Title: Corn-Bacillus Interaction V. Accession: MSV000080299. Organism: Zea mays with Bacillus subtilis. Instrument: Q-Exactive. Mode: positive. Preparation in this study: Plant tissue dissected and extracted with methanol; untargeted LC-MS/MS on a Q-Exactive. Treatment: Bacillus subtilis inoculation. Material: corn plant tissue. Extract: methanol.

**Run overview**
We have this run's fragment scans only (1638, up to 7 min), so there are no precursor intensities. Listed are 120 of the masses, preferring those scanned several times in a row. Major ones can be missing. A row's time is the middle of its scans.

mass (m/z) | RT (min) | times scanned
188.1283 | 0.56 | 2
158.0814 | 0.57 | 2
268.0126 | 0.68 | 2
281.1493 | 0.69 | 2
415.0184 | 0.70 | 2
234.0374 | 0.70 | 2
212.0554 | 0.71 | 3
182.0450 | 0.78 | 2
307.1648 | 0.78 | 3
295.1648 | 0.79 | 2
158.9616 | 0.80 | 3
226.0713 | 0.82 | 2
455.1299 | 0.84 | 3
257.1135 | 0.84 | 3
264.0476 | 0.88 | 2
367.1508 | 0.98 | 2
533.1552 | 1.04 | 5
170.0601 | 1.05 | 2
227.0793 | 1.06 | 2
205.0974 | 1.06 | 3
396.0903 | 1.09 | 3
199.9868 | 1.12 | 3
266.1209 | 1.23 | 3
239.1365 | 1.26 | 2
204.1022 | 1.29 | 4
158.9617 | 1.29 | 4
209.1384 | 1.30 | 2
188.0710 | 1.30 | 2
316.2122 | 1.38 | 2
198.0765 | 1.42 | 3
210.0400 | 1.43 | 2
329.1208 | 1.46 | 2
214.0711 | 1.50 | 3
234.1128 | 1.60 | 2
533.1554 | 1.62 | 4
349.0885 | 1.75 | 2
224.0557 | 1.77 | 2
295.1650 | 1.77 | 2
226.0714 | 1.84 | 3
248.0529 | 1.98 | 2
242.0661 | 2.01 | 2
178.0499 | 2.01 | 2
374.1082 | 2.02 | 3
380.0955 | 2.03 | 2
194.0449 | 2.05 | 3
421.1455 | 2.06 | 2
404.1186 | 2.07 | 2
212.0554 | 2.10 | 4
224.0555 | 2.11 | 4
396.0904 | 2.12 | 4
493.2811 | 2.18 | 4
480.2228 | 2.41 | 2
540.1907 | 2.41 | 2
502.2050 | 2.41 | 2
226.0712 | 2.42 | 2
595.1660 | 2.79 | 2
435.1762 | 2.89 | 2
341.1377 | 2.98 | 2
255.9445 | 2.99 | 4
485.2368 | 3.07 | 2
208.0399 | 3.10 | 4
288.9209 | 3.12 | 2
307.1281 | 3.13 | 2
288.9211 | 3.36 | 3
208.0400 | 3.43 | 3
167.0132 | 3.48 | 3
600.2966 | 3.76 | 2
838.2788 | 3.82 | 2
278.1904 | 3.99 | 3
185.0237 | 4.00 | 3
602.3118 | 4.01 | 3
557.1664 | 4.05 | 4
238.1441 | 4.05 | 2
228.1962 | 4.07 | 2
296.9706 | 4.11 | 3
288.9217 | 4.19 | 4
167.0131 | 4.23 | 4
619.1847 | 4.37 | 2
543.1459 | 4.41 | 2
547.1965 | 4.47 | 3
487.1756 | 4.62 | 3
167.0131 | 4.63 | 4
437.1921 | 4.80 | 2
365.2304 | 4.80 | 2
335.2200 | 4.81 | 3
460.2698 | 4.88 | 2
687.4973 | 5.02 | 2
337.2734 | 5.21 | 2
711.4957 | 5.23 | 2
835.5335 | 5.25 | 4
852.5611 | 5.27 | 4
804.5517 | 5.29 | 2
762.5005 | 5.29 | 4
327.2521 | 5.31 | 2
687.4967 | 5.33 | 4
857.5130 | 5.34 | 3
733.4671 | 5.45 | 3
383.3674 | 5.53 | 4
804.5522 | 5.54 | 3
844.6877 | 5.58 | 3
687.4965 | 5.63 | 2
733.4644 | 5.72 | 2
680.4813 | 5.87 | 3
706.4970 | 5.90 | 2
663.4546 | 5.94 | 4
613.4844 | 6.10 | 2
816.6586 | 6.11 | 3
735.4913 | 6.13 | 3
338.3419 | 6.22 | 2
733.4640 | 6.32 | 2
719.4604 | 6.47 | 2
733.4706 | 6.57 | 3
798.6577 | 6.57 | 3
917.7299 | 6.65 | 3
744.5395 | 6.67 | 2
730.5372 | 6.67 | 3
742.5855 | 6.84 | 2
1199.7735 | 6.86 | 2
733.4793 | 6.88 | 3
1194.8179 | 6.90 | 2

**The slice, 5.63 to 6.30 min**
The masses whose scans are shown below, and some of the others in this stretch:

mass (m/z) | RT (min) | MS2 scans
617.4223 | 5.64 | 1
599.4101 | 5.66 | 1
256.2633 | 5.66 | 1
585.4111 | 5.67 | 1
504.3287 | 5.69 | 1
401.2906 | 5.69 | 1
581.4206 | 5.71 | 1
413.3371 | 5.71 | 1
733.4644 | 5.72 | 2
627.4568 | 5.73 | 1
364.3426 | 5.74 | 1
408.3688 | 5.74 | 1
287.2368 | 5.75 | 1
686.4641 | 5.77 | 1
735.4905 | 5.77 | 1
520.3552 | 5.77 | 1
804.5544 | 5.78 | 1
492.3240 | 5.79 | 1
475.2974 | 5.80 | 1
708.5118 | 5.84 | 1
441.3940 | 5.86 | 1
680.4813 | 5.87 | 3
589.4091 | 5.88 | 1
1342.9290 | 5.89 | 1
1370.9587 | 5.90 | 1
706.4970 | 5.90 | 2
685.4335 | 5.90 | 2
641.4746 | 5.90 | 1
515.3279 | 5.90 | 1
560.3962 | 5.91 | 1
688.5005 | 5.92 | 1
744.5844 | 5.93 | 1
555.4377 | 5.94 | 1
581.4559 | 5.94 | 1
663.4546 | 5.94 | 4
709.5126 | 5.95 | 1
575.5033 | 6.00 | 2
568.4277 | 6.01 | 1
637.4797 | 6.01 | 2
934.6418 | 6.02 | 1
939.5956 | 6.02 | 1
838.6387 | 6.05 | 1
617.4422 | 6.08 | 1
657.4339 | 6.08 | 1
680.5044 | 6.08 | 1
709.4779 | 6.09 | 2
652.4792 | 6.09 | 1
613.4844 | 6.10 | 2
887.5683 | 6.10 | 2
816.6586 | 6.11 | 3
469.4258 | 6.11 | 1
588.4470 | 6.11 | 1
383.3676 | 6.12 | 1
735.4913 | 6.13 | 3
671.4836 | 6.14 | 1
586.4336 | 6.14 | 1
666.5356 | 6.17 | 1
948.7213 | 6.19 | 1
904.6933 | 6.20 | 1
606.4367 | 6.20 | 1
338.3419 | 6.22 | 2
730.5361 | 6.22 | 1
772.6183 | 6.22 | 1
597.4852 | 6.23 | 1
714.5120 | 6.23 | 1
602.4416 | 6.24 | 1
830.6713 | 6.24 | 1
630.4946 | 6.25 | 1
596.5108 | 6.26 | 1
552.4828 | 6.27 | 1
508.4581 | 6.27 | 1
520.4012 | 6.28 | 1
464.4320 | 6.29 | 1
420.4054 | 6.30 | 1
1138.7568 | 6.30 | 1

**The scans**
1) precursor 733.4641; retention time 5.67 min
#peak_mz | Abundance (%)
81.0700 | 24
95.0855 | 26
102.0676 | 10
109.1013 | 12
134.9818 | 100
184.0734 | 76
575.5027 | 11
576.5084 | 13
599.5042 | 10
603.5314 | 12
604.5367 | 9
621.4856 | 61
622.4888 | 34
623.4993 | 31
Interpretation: By mass alone: 109.1013 C8H13+, 95.0855 C7H11+, 81.0700 C6H9+. No formula scored well. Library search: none.

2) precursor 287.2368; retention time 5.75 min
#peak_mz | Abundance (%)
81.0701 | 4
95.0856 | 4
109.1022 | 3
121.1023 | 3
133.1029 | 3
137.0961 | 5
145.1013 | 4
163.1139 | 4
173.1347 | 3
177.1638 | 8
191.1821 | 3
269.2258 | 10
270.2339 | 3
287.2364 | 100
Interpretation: The ion is C20H31O+.
Peak formulas, by exact mass: m/z 287.2364 precursor; m/z 270.2339 C20H30+•; m/z 269.2258 C20H29+; m/z 177.1638 C13H21+; m/z 145.1013 C11H13+; m/z 137.0961 C9H13O+; m/z 109.1022 C8H13+; m/z 95.0856 C7H11+; m/z 81.0701 C6H9+

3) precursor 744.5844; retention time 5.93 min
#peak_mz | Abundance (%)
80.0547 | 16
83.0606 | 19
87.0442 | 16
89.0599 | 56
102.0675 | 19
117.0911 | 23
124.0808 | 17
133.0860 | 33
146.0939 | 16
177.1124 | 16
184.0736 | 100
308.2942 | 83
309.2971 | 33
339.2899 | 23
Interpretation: By mass alone: 133.0860 C6H13O3+, 117.0911 C6H13O2+, 89.0599 C4H9O2+, 87.0442 C4H7O2+, 83.0606 C4H7N2+. Often a marker: 133.0860 (polyethylene glycol unit), 89.0599 (polyethylene glycol unit); isomers are possible. No formula scored well. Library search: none.

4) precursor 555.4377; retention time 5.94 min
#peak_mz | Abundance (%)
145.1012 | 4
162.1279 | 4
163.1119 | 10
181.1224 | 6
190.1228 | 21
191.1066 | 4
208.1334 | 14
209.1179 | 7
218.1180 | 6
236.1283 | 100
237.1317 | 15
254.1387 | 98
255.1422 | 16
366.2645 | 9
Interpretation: Tentative composition C31H59N2O6+.
Peak formulas, by exact mass: m/z 366.2645 C21H36NO4+; m/z 254.1387 C13H20NO4+; m/z 236.1283 C13H18NO3+; m/z 218.1180 C13H16NO2+; m/z 209.1179 C12H17O3+; m/z 208.1334 C12H18NO2+; m/z 191.1066 C12H15O2+; m/z 190.1228 C12H16NO+; m/z 181.1224 C11H17O2+; m/z 163.1119 C11H15O+; m/z 162.1279 C11H16N+; m/z 145.1012 C11H13+

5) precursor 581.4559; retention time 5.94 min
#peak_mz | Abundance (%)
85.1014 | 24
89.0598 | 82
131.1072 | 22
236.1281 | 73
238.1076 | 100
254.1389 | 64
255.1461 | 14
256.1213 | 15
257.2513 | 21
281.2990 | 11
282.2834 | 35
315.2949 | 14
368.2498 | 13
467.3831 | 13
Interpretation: By mass alone: 131.1072 C7H15O2+, 89.0598 C4H9O2+, 85.1014 C6H13+. Often a marker: 89.0598 (polyethylene glycol unit); isomers are possible. No formula scored well. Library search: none.

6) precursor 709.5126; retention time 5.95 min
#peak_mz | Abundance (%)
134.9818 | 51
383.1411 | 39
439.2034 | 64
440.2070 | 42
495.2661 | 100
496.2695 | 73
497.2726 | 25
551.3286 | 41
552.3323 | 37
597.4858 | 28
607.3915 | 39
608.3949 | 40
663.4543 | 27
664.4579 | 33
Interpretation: No formula scored well. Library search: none.

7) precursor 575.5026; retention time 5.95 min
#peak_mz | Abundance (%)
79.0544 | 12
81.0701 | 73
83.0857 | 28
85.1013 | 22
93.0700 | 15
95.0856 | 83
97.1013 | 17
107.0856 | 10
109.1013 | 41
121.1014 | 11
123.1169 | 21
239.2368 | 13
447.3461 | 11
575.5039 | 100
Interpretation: Tentative composition C37H67O4+. The call may need more than this one scan.
Peak formulas, by exact mass: m/z 575.5039 precursor; m/z 447.3461 C28H47O4+; m/z 239.2368 C16H31O+; m/z 123.1169 C9H15+; m/z 121.1014 C9H13+; m/z 109.1013 C8H13+; m/z 107.0856 C8H11+; m/z 97.1013 C7H13+; m/z 95.0856 C7H11+; m/z 93.0700 C7H9+; m/z 85.1013 C6H13+; m/z 83.0857 C6H11+; m/z 81.0701 C6H9+; m/z 79.0544 C6H7+

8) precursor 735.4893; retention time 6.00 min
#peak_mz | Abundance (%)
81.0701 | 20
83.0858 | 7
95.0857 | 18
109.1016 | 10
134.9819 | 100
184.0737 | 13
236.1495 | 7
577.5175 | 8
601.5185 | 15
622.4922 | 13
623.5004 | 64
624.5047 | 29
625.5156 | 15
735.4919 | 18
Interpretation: By mass alone: 109.1016 C8H13+, 95.0857 C7H11+, 83.0858 C6H11+, 81.0701 C6H9+. No formula scored well. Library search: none.

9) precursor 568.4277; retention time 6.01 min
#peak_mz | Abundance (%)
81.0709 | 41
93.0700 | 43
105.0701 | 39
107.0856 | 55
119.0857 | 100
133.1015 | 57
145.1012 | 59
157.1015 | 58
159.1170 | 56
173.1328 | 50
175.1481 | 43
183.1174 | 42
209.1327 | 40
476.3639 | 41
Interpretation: By mass alone: 173.1328 C13H17+, 159.1170 C12H15+, 157.1015 C12H13+, 145.1012 C11H13+, 133.1015 C10H13+, 119.0857 C9H11+, 107.0856 C8H11+, 105.0701 C8H9+, 93.0700 C7H9+. Tentative formulas, best first: C36H59NO2P+ 0.10. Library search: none.

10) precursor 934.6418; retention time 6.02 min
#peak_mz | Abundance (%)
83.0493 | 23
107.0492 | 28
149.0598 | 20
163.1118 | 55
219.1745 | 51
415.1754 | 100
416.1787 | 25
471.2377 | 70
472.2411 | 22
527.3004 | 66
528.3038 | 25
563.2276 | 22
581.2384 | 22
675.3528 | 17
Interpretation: [M+NH4]+ of C56H84O10, probably CC(C)(C)c1cc(CCC(=O)OCC(CO)(COC(=O)CCc2cc(C(C)(C)C)c(O)c(C(C)(C)C)c2)COC(=O)CCc2cc(C(C)(C)C)c(O)c(C(C)(C)C)c2)cc(C(C)(C)C)c1O.
Chance of each structure for C56H84O10 [M+NH4]+: CC(C)(C)c1cc(CCC(=O)OCC(CO)(COC(=O)CCc2cc(C(C)(C)C)c(O)c(C(C)(C)C)c2)COC(=O)CCc2cc(C(C)(C)C)c(O)c(C(C)(C)C)c2)cc(C(C)(C)C)c1O (0.75); something else (0.25)
Peak formulas, by exact mass: m/z 581.2384 C32H37O10+; m/z 527.3004 C31H43O7+; m/z 471.2377 C27H35O7+; m/z 415.1754 C23H27O7+; m/z 219.1745 C15H23O+ from *Cc1cc(C(C)(C)C)c(O)c(C(C)(C)C)c1; m/z 163.1118 C11H15O+; m/z 149.0598 C9H9O2+; m/z 107.0492 C7H7O+ hydroxybenzyl; m/z 83.0493 C5H7O+

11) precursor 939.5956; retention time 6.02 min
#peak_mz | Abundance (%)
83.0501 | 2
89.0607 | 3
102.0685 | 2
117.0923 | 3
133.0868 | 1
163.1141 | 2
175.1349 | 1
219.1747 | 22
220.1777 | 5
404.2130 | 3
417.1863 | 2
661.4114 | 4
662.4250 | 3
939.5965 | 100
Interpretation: Appears at about the same time as scan 10, and the two masses fit one molecule, C56H84O10, as [M+NH4]+ there and [M+Na]+ here. That would make the ion C56H84NaO10+.
Chance of each structure for C56H84O10 [M+Na]+: CC(C)(C)c1cc(CCC(=O)OCC(CO)(COC(=O)CCc2cc(C(C)(C)C)c(O)c(C(C)(C)C)c2)COC(=O)CCc2cc(C(C)(C)C)c(O)c(C(C)(C)C)c2)cc(C(C)(C)C)c1O (0.50); something else (0.50)
Peak formulas, by exact mass: m/z 939.5965 precursor; m/z 661.4114 C41H57O7+; m/z 417.1863 C30H25O2+; m/z 219.1747 C15H23O+; m/z 83.0501 C5H7O+

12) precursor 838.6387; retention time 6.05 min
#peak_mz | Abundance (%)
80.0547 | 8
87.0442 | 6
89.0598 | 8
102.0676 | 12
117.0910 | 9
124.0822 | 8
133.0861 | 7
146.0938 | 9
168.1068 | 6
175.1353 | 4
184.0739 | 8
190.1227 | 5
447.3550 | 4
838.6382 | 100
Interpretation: By mass alone: 133.0861 C6H13O3+, 117.0910 C6H13O2+, 89.0598 C4H9O2+, 87.0442 C4H7O2+. Often a marker: 133.0861 (polyethylene glycol unit), 89.0598 (polyethylene glycol unit); isomers are possible. No formula scored well. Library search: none.

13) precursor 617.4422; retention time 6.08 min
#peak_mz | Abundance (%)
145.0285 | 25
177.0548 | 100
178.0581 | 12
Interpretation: [M+H]+ of C37H60O7; a weak lead is COc1cc(C=CC(=O)OCC2COC(=O)CCCCCCCCCCCCCCCCCCCCCCCO2)ccc1O or something close to it.
Chance of each structure: COc1cc(C=CC(=O)OCC2COC(=O)CCCCCCCCCCCCCCCCCCCCCCCO2)ccc1O as [M+H]+ (0.32); COc1cc(C=CC(=O)OCCCCCCCCCCCCCCCCCCCCCCCC(=O)OCC(O)CO)ccc1O as [M+H-H2O]+ (0.09); something else (0.59)
Peak formulas, by exact mass: m/z 177.0548 C10H9O3+; m/z 145.0285 C9H5O2+

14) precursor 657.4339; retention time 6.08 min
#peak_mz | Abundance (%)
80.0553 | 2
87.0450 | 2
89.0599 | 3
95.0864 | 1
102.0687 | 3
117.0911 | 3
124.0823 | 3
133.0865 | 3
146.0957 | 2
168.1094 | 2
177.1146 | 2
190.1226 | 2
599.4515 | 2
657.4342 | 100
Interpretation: Tentative composition C37H62NaO8+. Another ion of the same compound would help confirm this.

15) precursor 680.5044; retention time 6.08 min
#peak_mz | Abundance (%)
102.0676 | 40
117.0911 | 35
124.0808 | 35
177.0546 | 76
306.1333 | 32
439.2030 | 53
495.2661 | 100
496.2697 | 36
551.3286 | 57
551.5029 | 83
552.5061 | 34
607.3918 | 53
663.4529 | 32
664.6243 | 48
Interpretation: By mass alone: 117.0911 C6H13O2+. No formula scored well. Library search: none.

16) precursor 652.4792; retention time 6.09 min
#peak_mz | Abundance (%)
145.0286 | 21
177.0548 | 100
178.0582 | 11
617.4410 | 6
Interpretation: [M+NH4]+ of C37H62O8; a weak lead is COc1cc(C=CC(=O)OCCCCCCCCCCCCCCCCCCCCCCCC(=O)OCC(O)CO)ccc1O or something close to it. Likely class: Cinnamic acids and derivatives.
Peak formulas, by exact mass: m/z 617.4410 C37H61O7+; m/z 177.0548 C10H9O3+; m/z 145.0286 C9H5O2+

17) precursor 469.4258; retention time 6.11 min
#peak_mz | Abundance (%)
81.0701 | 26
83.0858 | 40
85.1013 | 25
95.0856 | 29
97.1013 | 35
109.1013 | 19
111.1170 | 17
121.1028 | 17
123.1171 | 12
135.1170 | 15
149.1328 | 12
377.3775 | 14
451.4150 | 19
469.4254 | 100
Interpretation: A weak lead: MG 26:1, C29H56O4, [M+H]+.
Peak formulas, by exact mass: m/z 469.4254 precursor; m/z 451.4150 C29H55O3+; m/z 377.3775 C26H49O+; m/z 149.1328 C11H17+; m/z 135.1170 C10H15+; m/z 123.1171 C9H15+; m/z 111.1170 C8H15+; m/z 109.1013 C8H13+; m/z 97.1013 C7H13+; m/z 95.0856 C7H11+; m/z 85.1013 C6H13+; m/z 83.0858 C6H11+; m/z 81.0701 C6H9+

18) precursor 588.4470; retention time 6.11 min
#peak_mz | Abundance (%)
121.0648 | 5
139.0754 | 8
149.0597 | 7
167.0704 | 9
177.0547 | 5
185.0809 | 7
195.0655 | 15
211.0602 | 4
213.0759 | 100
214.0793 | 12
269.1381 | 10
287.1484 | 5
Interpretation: Likely formula C32H58O8 ([M+NH4]+, ion C32H62NO8+). Likely class: Carboxylic acids and derivatives.
Chance of each structure for C32H58O8 [M+NH4]+: tris(2-ethylhexyl) 2-acetyloxypropane-1,2,3-tricarboxylate, CCCCC(CC)COC(=O)CC(CC(=O)OCC(CC)CCCC)(OC(C)=O)C(=O)OCC(CC)CCCC (0.27); something else (0.73)
Peak formulas, by exact mass: m/z 287.1484 C14H23O6+; m/z 269.1381 C14H21O5+; m/z 213.0759 C10H13O5+; m/z 211.0602 C10H11O5+; m/z 195.0655 C10H11O4+; m/z 185.0809 C9H13O4+; m/z 177.0547 C10H9O3+; m/z 167.0704 C9H11O3+; m/z 149.0597 C9H9O2+; m/z 139.0754 C8H11O2+; m/z 121.0648 C8H9O+

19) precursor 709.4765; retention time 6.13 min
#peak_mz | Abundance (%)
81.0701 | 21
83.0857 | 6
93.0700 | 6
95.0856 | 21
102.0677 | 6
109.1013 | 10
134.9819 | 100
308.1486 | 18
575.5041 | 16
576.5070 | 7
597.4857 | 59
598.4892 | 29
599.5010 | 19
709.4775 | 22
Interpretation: Likely formula C38H71O8P ([M+Na]+, ion C38H71NaO8P+). Likely class: Glycerophospholipids.
Chance of each structure for C38H71O8P [M+Na]+: CCCCCC=CCC=CCCCCCCCC(=O)OC(COC(=O)CCCCCCCCCCCCCCC)COP(=O)(O)OC (0.21); CCCC=CCC=CCCCCCCCC(=O)OC(COC(=O)CCCCCCCCCCCCCCCCC)COP(=O)(O)OC (0.04); CCCCCC=CCC=CCCCCCCCCCC(=O)OC(COC(=O)CCCCCCCCCCCCC)COP(=O)(O)OC (0.03); CCCCCCC=CCC=CCCCCCCCC(=O)OC(COC(=O)CCCCCCCCCCCCCC)COP(=O)(O)OC (0.03); something else (0.69)
Peak formulas, by exact mass: m/z 709.4775 precursor; m/z 599.5010 C37H68NaO4+; m/z 134.9819 CH5NaO4P+; m/z 109.1013 C8H13+; m/z 95.0856 C7H11+; m/z 93.0700 C7H9+; m/z 83.0857 C6H11+; m/z 81.0701 C6H9+

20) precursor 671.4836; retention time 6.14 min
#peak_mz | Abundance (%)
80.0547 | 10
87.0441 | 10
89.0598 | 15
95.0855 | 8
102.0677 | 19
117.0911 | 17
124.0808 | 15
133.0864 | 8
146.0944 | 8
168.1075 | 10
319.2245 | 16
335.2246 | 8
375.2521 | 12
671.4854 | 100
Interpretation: Tentative composition C39H68NaO7+.
Peak formulas, by exact mass: m/z 671.4854 precursor; m/z 319.2245 C18H32NaO3+; m/z 117.0911 C6H13O2+; m/z 95.0855 C7H11+; m/z 87.0441 C4H7O2+

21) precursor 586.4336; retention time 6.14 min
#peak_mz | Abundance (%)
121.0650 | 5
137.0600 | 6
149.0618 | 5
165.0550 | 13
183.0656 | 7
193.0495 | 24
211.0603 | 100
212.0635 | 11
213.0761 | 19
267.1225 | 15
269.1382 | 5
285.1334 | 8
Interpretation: Tentative composition C32H60NO8+.
Peak formulas, by exact mass: m/z 285.1334 C14H21O6+; m/z 269.1382 C14H21O5+; m/z 267.1225 C14H19O5+; m/z 213.0761 C10H13O5+; m/z 211.0603 C10H11O5+; m/z 193.0495 C10H9O4+; m/z 183.0656 C9H11O4+; m/z 165.0550 C9H9O3+; m/z 137.0600 C8H9O2+; m/z 121.0650 C8H9O+

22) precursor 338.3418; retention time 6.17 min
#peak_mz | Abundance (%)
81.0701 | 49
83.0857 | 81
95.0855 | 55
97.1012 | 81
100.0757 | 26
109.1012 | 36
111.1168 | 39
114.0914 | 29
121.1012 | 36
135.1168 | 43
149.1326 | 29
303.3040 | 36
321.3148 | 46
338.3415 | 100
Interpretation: Likely formula C22H43NO ([M+H]+, ion C22H44NO+). Likely class: Fatty Acyls.
Peak formulas, by exact mass: m/z 338.3415 precursor; m/z 321.3148 C22H41O+; m/z 303.3040 C22H39+; m/z 149.1326 C11H17+; m/z 135.1168 C10H15+; m/z 121.1012 C9H13+; m/z 114.0914 C6H12NO+; m/z 111.1168 C8H15+; m/z 109.1012 C8H13+; m/z 100.0757 C5H10NO+; m/z 97.1012 C7H13+; m/z 95.0855 C7H11+; m/z 83.0857 C6H11+; m/z 81.0701 C6H9+

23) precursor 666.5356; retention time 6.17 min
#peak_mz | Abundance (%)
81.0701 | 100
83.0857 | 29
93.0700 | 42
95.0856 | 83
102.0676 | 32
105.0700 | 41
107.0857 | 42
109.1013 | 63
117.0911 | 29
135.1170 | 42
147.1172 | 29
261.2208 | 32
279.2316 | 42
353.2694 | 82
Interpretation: By mass alone: 147.1172 C11H15+, 135.1170 C10H15+, 117.0911 C6H13O2+, 109.1013 C8H13+, 107.0857 C8H11+, 105.0700 C8H9+, 95.0856 C7H11+, 93.0700 C7H9+, 83.0857 C6H11+, 81.0701 C6H9+. No formula scored well. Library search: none.

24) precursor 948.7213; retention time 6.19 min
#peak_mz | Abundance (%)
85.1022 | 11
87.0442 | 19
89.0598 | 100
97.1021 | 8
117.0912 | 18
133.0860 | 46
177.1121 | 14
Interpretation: Likely formula C48H98O16 ([M+NH4]+, ion C48H102NO16+).
Chance of each structure for C48H98O16 [M+NH4]+: CCCCCCCCCCCCCCCCCCOCCOCCOCCOCCOCCOCCOCCOCCOCCOCCOCCOCCOCCOCCOCCO (0.48); something else (0.52)
Peak formulas, by exact mass: m/z 177.1121 C8H17O4+; m/z 133.0860 C6H13O3+; m/z 117.0912 C6H13O2+; m/z 97.1021 C7H13+; m/z 89.0598 C4H9O2+; m/z 87.0442 C4H7O2+; m/z 85.1022 C6H13+

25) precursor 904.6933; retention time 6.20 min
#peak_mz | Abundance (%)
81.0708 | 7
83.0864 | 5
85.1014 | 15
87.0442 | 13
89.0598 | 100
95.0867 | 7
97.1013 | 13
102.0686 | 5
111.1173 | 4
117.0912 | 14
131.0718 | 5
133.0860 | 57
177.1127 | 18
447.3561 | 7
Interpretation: Likely formula C46H94O15 ([M+NH4]+, ion C46H98NO15+). Likely class: Organooxygen compounds.
Chance of each structure for C46H94O15 [M+NH4]+: CCCCCCCCCCCCCCCCCCOCCOCCOCCOCCOCCOCCOCCOCCOCCOCCOCCOCCOCCOCCO (0.48); something else (0.52)
Peak formulas, by exact mass: m/z 177.1127 C8H17O4+; m/z 133.0860 C6H13O3+; m/z 117.0912 C6H13O2+; m/z 111.1173 C8H15+; m/z 97.1013 C7H13+; m/z 89.0598 C4H9O2+; m/z 87.0442 C4H7O2+; m/z 85.1014 C6H13+; m/z 83.0864 C6H11+; m/z 81.0708 C6H9+

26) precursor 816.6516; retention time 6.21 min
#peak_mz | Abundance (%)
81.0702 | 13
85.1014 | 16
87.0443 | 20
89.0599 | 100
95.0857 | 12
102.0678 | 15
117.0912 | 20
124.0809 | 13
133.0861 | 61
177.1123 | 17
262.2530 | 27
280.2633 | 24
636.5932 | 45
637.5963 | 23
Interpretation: Likely formula C46H89NO10 ([M+H]+, ion C46H90NO10+). This scan alone may not settle the call.
Peak formulas, by exact mass: m/z 636.5932 C40H78NO4+; m/z 280.2633 C18H34NO+; m/z 262.2530 C18H32N+; m/z 117.0912 C6H13O2+; m/z 95.0857 C7H11+; m/z 87.0443 C4H7O2+; m/z 85.1014 C6H13+; m/z 81.0702 C6H9+

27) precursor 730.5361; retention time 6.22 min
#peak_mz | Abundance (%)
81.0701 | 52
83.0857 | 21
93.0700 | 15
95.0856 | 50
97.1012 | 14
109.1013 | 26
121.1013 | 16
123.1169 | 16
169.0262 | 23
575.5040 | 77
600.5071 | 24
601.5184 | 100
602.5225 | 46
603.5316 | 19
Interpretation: Tentative composition C40H77NO8P+. This scan alone may not settle the call.
Peak formulas, by exact mass: m/z 601.5184 C39H69O4+; m/z 575.5040 C37H67O4+; m/z 169.0262 C4H10O5P+; m/z 123.1169 C9H15+; m/z 121.1013 C9H13+; m/z 109.1013 C8H13+; m/z 97.1012 C7H13+; m/z 95.0856 C7H11+; m/z 93.0700 C7H9+; m/z 83.0857 C6H11+; m/z 81.0701 C6H9+

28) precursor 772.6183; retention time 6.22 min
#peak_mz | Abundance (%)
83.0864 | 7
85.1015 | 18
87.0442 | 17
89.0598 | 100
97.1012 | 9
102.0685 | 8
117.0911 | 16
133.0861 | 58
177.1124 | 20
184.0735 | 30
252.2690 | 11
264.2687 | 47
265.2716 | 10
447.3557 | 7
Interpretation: Tentative composition C40H86NO12+. This scan alone may not settle the call.
Peak formulas, by exact mass: m/z 264.2687 C18H34N+; m/z 252.2690 C17H34N+; m/z 177.1124 C8H17O4+; m/z 133.0861 C6H13O3+; m/z 117.0911 C6H13O2+; m/z 97.1012 C7H13+; m/z 89.0598 C4H9O2+; m/z 87.0442 C4H7O2+; m/z 85.1015 C6H13+; m/z 83.0864 C6H11+

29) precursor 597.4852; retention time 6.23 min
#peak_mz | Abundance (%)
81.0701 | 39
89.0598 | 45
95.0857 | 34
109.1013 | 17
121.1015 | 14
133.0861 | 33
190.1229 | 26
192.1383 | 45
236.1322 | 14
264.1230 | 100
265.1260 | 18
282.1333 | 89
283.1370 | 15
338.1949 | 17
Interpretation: Tentative composition C39H65O4+. This scan alone may not settle the call. Some main peaks are unassigned, so the spectrum may be mixed.

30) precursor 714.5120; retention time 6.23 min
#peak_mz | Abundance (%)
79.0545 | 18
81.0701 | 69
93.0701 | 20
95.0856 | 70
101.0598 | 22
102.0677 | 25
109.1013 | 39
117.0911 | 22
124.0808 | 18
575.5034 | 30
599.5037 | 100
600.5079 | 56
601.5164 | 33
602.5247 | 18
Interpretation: Tentative composition C39H73NO8P+.
Peak formulas, by exact mass: m/z 575.5034 C37H67O4+; m/z 117.0911 C6H13O2+; m/z 109.1013 C8H13+; m/z 101.0598 C5H9O2+; m/z 95.0856 C7H11+; m/z 93.0701 C7H9+; m/z 81.0701 C6H9+; m/z 79.0545 C6H7+

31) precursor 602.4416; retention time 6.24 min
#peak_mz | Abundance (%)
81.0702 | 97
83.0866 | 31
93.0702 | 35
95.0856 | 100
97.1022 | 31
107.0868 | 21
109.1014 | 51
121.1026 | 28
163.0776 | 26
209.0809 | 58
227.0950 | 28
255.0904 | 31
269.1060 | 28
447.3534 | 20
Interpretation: Tentative composition C36H60NO6+. Another ion of the same compound would help confirm this.
Peak formulas, by exact mass: m/z 269.1060 C16H15NO3+•; m/z 255.0904 C15H13NO3+•; m/z 227.0950 C14H13NO2+•; m/z 209.0809 C11H13O4+; m/z 109.1014 C8H13+; m/z 97.1022 C7H13+; m/z 95.0856 C7H11+; m/z 93.0702 C7H9+; m/z 83.0866 C6H11+; m/z 81.0702 C6H9+

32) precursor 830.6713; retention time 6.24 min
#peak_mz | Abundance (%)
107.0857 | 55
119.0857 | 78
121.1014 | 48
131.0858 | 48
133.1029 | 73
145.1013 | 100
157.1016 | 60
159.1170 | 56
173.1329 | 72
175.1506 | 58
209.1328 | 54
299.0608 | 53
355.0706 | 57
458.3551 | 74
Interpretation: By mass alone: 173.1329 C13H17+, 159.1170 C12H15+, 157.1016 C12H13+, 145.1013 C11H13+, 131.0858 C10H11+, 121.1014 C9H13+, 119.0857 C9H11+, 107.0857 C8H11+. No formula scored well. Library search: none.

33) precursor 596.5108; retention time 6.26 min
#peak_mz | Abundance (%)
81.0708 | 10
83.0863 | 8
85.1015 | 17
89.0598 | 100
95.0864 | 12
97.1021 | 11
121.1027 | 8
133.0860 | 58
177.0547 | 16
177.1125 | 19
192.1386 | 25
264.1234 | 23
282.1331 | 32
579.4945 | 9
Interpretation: The ion is C32H70NO8+. Likely class: Organooxygen compounds. This scan alone may not settle the call.
Peak formulas, by exact mass: m/z 192.1386 C12H18NO+; m/z 97.1021 C7H13+; m/z 95.0864 C7H11+; m/z 85.1015 C6H13+; m/z 83.0863 C6H11+; m/z 81.0708 C6H9+

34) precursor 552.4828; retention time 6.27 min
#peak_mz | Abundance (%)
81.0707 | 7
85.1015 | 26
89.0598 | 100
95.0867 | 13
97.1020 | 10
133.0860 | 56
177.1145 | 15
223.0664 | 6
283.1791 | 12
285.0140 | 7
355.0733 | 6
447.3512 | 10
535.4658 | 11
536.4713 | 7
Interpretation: [M+NH4]+ of C30H62O7; a weak lead is CCCCCCCCCCCCCCCCCCOCCOCCOCCOCCOCCOCCO or something close to it. Likely class: Organooxygen compounds.
Peak formulas, by exact mass: m/z 97.1020 C7H13+; m/z 85.1015 C6H13+; m/z 81.0707 C6H9+

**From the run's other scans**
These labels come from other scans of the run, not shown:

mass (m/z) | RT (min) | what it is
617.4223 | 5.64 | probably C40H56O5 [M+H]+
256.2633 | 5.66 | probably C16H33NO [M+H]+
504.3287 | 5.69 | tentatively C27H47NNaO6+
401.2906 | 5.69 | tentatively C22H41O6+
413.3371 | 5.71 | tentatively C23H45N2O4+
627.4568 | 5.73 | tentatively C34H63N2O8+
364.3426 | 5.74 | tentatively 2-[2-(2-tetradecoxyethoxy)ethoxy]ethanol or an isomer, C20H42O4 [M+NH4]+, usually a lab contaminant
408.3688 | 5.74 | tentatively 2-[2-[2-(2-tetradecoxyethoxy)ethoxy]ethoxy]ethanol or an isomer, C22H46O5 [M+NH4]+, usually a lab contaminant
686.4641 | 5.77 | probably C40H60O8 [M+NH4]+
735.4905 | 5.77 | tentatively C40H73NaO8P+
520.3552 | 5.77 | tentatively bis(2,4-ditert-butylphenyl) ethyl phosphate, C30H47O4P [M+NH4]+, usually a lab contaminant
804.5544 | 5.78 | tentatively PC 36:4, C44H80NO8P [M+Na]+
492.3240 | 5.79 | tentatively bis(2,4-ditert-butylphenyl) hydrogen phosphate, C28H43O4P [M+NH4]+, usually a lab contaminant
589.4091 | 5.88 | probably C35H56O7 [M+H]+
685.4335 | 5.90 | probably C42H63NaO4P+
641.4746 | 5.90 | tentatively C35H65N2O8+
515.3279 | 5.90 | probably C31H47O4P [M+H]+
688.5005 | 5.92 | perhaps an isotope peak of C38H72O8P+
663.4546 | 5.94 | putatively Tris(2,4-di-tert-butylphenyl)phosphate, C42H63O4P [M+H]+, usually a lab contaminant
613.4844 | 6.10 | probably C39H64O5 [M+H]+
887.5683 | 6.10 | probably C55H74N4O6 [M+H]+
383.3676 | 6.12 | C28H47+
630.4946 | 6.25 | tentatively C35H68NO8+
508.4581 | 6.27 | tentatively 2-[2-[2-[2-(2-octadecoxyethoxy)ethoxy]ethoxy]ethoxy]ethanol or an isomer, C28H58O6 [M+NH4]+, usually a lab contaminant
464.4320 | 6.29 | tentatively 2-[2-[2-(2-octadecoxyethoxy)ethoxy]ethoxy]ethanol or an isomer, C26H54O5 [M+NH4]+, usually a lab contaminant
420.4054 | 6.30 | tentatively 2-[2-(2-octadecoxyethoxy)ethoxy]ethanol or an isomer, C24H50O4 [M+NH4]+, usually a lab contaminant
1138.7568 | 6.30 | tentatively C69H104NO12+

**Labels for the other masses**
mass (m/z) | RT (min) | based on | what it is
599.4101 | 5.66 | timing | probably [M+H-H2O]+ of the molecule that gives 617.4223 (C40H56O5)
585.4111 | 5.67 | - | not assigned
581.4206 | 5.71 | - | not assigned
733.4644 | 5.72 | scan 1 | not assigned
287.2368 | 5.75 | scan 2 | C20H31O+
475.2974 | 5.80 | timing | probably [M+H]+ of the molecule that gives 492.3240 (C28H43O4P), usually a lab contaminant
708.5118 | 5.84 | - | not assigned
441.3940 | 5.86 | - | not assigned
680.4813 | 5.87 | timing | probably [M+NH4]+ of the molecule that gives 663.4546 (putatively Tris(2,4-di-tert-butylphenyl)phosphate), usually a lab contaminant
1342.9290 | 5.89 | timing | probably [2M+NH4]+ of the molecule that gives 663.4546 (putatively Tris(2,4-di-tert-butylphenyl)phosphate), usually a lab contaminant
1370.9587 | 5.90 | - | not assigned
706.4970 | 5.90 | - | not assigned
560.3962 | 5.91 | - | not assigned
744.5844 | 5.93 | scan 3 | not assigned
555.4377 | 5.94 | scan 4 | tentatively C31H59N2O6+
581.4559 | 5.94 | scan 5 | not assigned
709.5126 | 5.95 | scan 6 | not assigned
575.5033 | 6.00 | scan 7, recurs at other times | tentatively C37H67O4+ (perhaps background, or a peak's tail)
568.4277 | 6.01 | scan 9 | not assigned
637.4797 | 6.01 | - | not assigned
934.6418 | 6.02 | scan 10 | likely CC(C)(C)c1cc(CCC(=O)OCC(CO)(COC(=O)CCc2cc(C(C)(C)C)c(O)c(C(C)(C)C)c2)COC(=O)CCc2cc(C(C)(C)C)c(O)c(C(C)(C)C)c2)cc(C(C)(C)C)c1O, C56H84O10 [M+NH4]+, usually a lab contaminant
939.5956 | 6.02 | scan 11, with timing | probably [M+Na]+ of the molecule that gives 934.6418 (C56H84O10), usually a lab contaminant
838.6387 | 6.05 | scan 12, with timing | probably [M+Na]+ of the molecule that gives 816.6586 (C46H89NO10)
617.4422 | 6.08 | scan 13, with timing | tentatively COc1cc(C=CC(=O)OCC2COC(=O)CCCCCCCCCCCCCCCCCCCCCCCO2)ccc1O or an isomer, C37H60O7 [M+H]+, though it may just be [M+H-H2O]+ of the molecule that gives 652.4792 (C37H62O8)
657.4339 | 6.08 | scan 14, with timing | probably [M+Na]+ of the molecule that gives 652.4792 (C37H62O8)
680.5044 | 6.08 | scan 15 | not assigned
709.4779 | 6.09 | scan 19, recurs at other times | probably C38H71O8P [M+Na]+ (perhaps background, or a peak's tail)
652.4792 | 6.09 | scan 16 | tentatively COc1cc(C=CC(=O)OCCCCCCCCCCCCCCCCCCCCCCCC(=O)OCC(O)CO)ccc1O or an isomer, C37H62O8 [M+NH4]+
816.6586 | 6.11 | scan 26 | probably C46H89NO10 [M+H]+
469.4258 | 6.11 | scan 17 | tentatively MG 26:1, C29H56O4 [M+H]+
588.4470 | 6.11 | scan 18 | probably C32H58O8 [M+NH4]+
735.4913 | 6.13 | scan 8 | not assigned
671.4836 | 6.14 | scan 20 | tentatively C39H68NaO7+
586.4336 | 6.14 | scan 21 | tentatively C32H60NO8+
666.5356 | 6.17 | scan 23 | not assigned
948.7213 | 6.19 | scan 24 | probably C48H98O16 [M+NH4]+
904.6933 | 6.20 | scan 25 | probably C46H94O15 [M+NH4]+
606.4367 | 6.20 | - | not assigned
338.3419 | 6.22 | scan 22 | probably C22H43NO [M+H]+
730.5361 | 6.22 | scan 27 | tentatively C40H77NO8P+
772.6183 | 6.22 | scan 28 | tentatively C40H86NO12+
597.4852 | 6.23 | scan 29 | tentatively C39H65O4+ (the spectrum may be mixed)
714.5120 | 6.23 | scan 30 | tentatively C39H73NO8P+
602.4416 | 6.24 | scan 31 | tentatively C36H60NO6+
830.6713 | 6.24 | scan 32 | not assigned
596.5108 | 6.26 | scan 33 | probably C32H70NO8+, in a PEG-type series, so probably a contaminant
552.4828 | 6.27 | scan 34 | tentatively CCCCCCCCCCCCCCCCCCOCCOCCOCCOCCOCCOCCO or an isomer, C30H62O7 [M+NH4]+, usually a lab contaminant
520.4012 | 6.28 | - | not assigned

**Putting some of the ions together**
- At 5.64 min, 2 masses probably come from one molecule, C40H56O5: 617.4223 [M+H]+ and 599.4101 [M+H-H2O]+.
- At 5.79 min, 2 masses probably come from one molecule, tentatively bis(2,4-ditert-butylphenyl) hydrogen phosphate (C28H43O4P), usually a lab contaminant: 492.3240 [M+NH4]+ and 475.2974 [M+H]+.
- At 5.94 min, 3 masses probably come from one molecule, putatively Tris(2,4-di-tert-butylphenyl)phosphate (C42H63O4P), usually a lab contaminant: 663.4546 [M+H]+, 680.4813 [M+NH4]+ and 1342.9290 [2M+NH4]+.
- At 6.02 min, 2 masses probably come from one molecule, likely CC(C)(C)c1cc(CCC(=O)OCC(CO)(COC(=O)CCc2cc(C(C)(C)C)c(O)c(C(C)(C)C)c2)COC(=O)CCc2cc(C(C)(C)C)c(O)c(C(C)(C)C)c2)cc(C(C)(C)C)c1O (C56H84O10), usually a lab contaminant: 934.6418 [M+NH4]+ and 939.5956 [M+Na]+.
- At 6.09 min, 2 masses probably come from one molecule, tentatively COc1cc(C=CC(=O)OCCCCCCCCCCCCCCCCCCCCCCCC(=O)OCC(O)CO)ccc1O or an isomer (C37H62O8): 652.4792 [M+NH4]+ and 657.4339 [M+Na]+.
- At 6.11 min, 2 masses probably come from one molecule, C46H89NO10: 816.6586 [M+H]+ and 838.6387 [M+Na]+.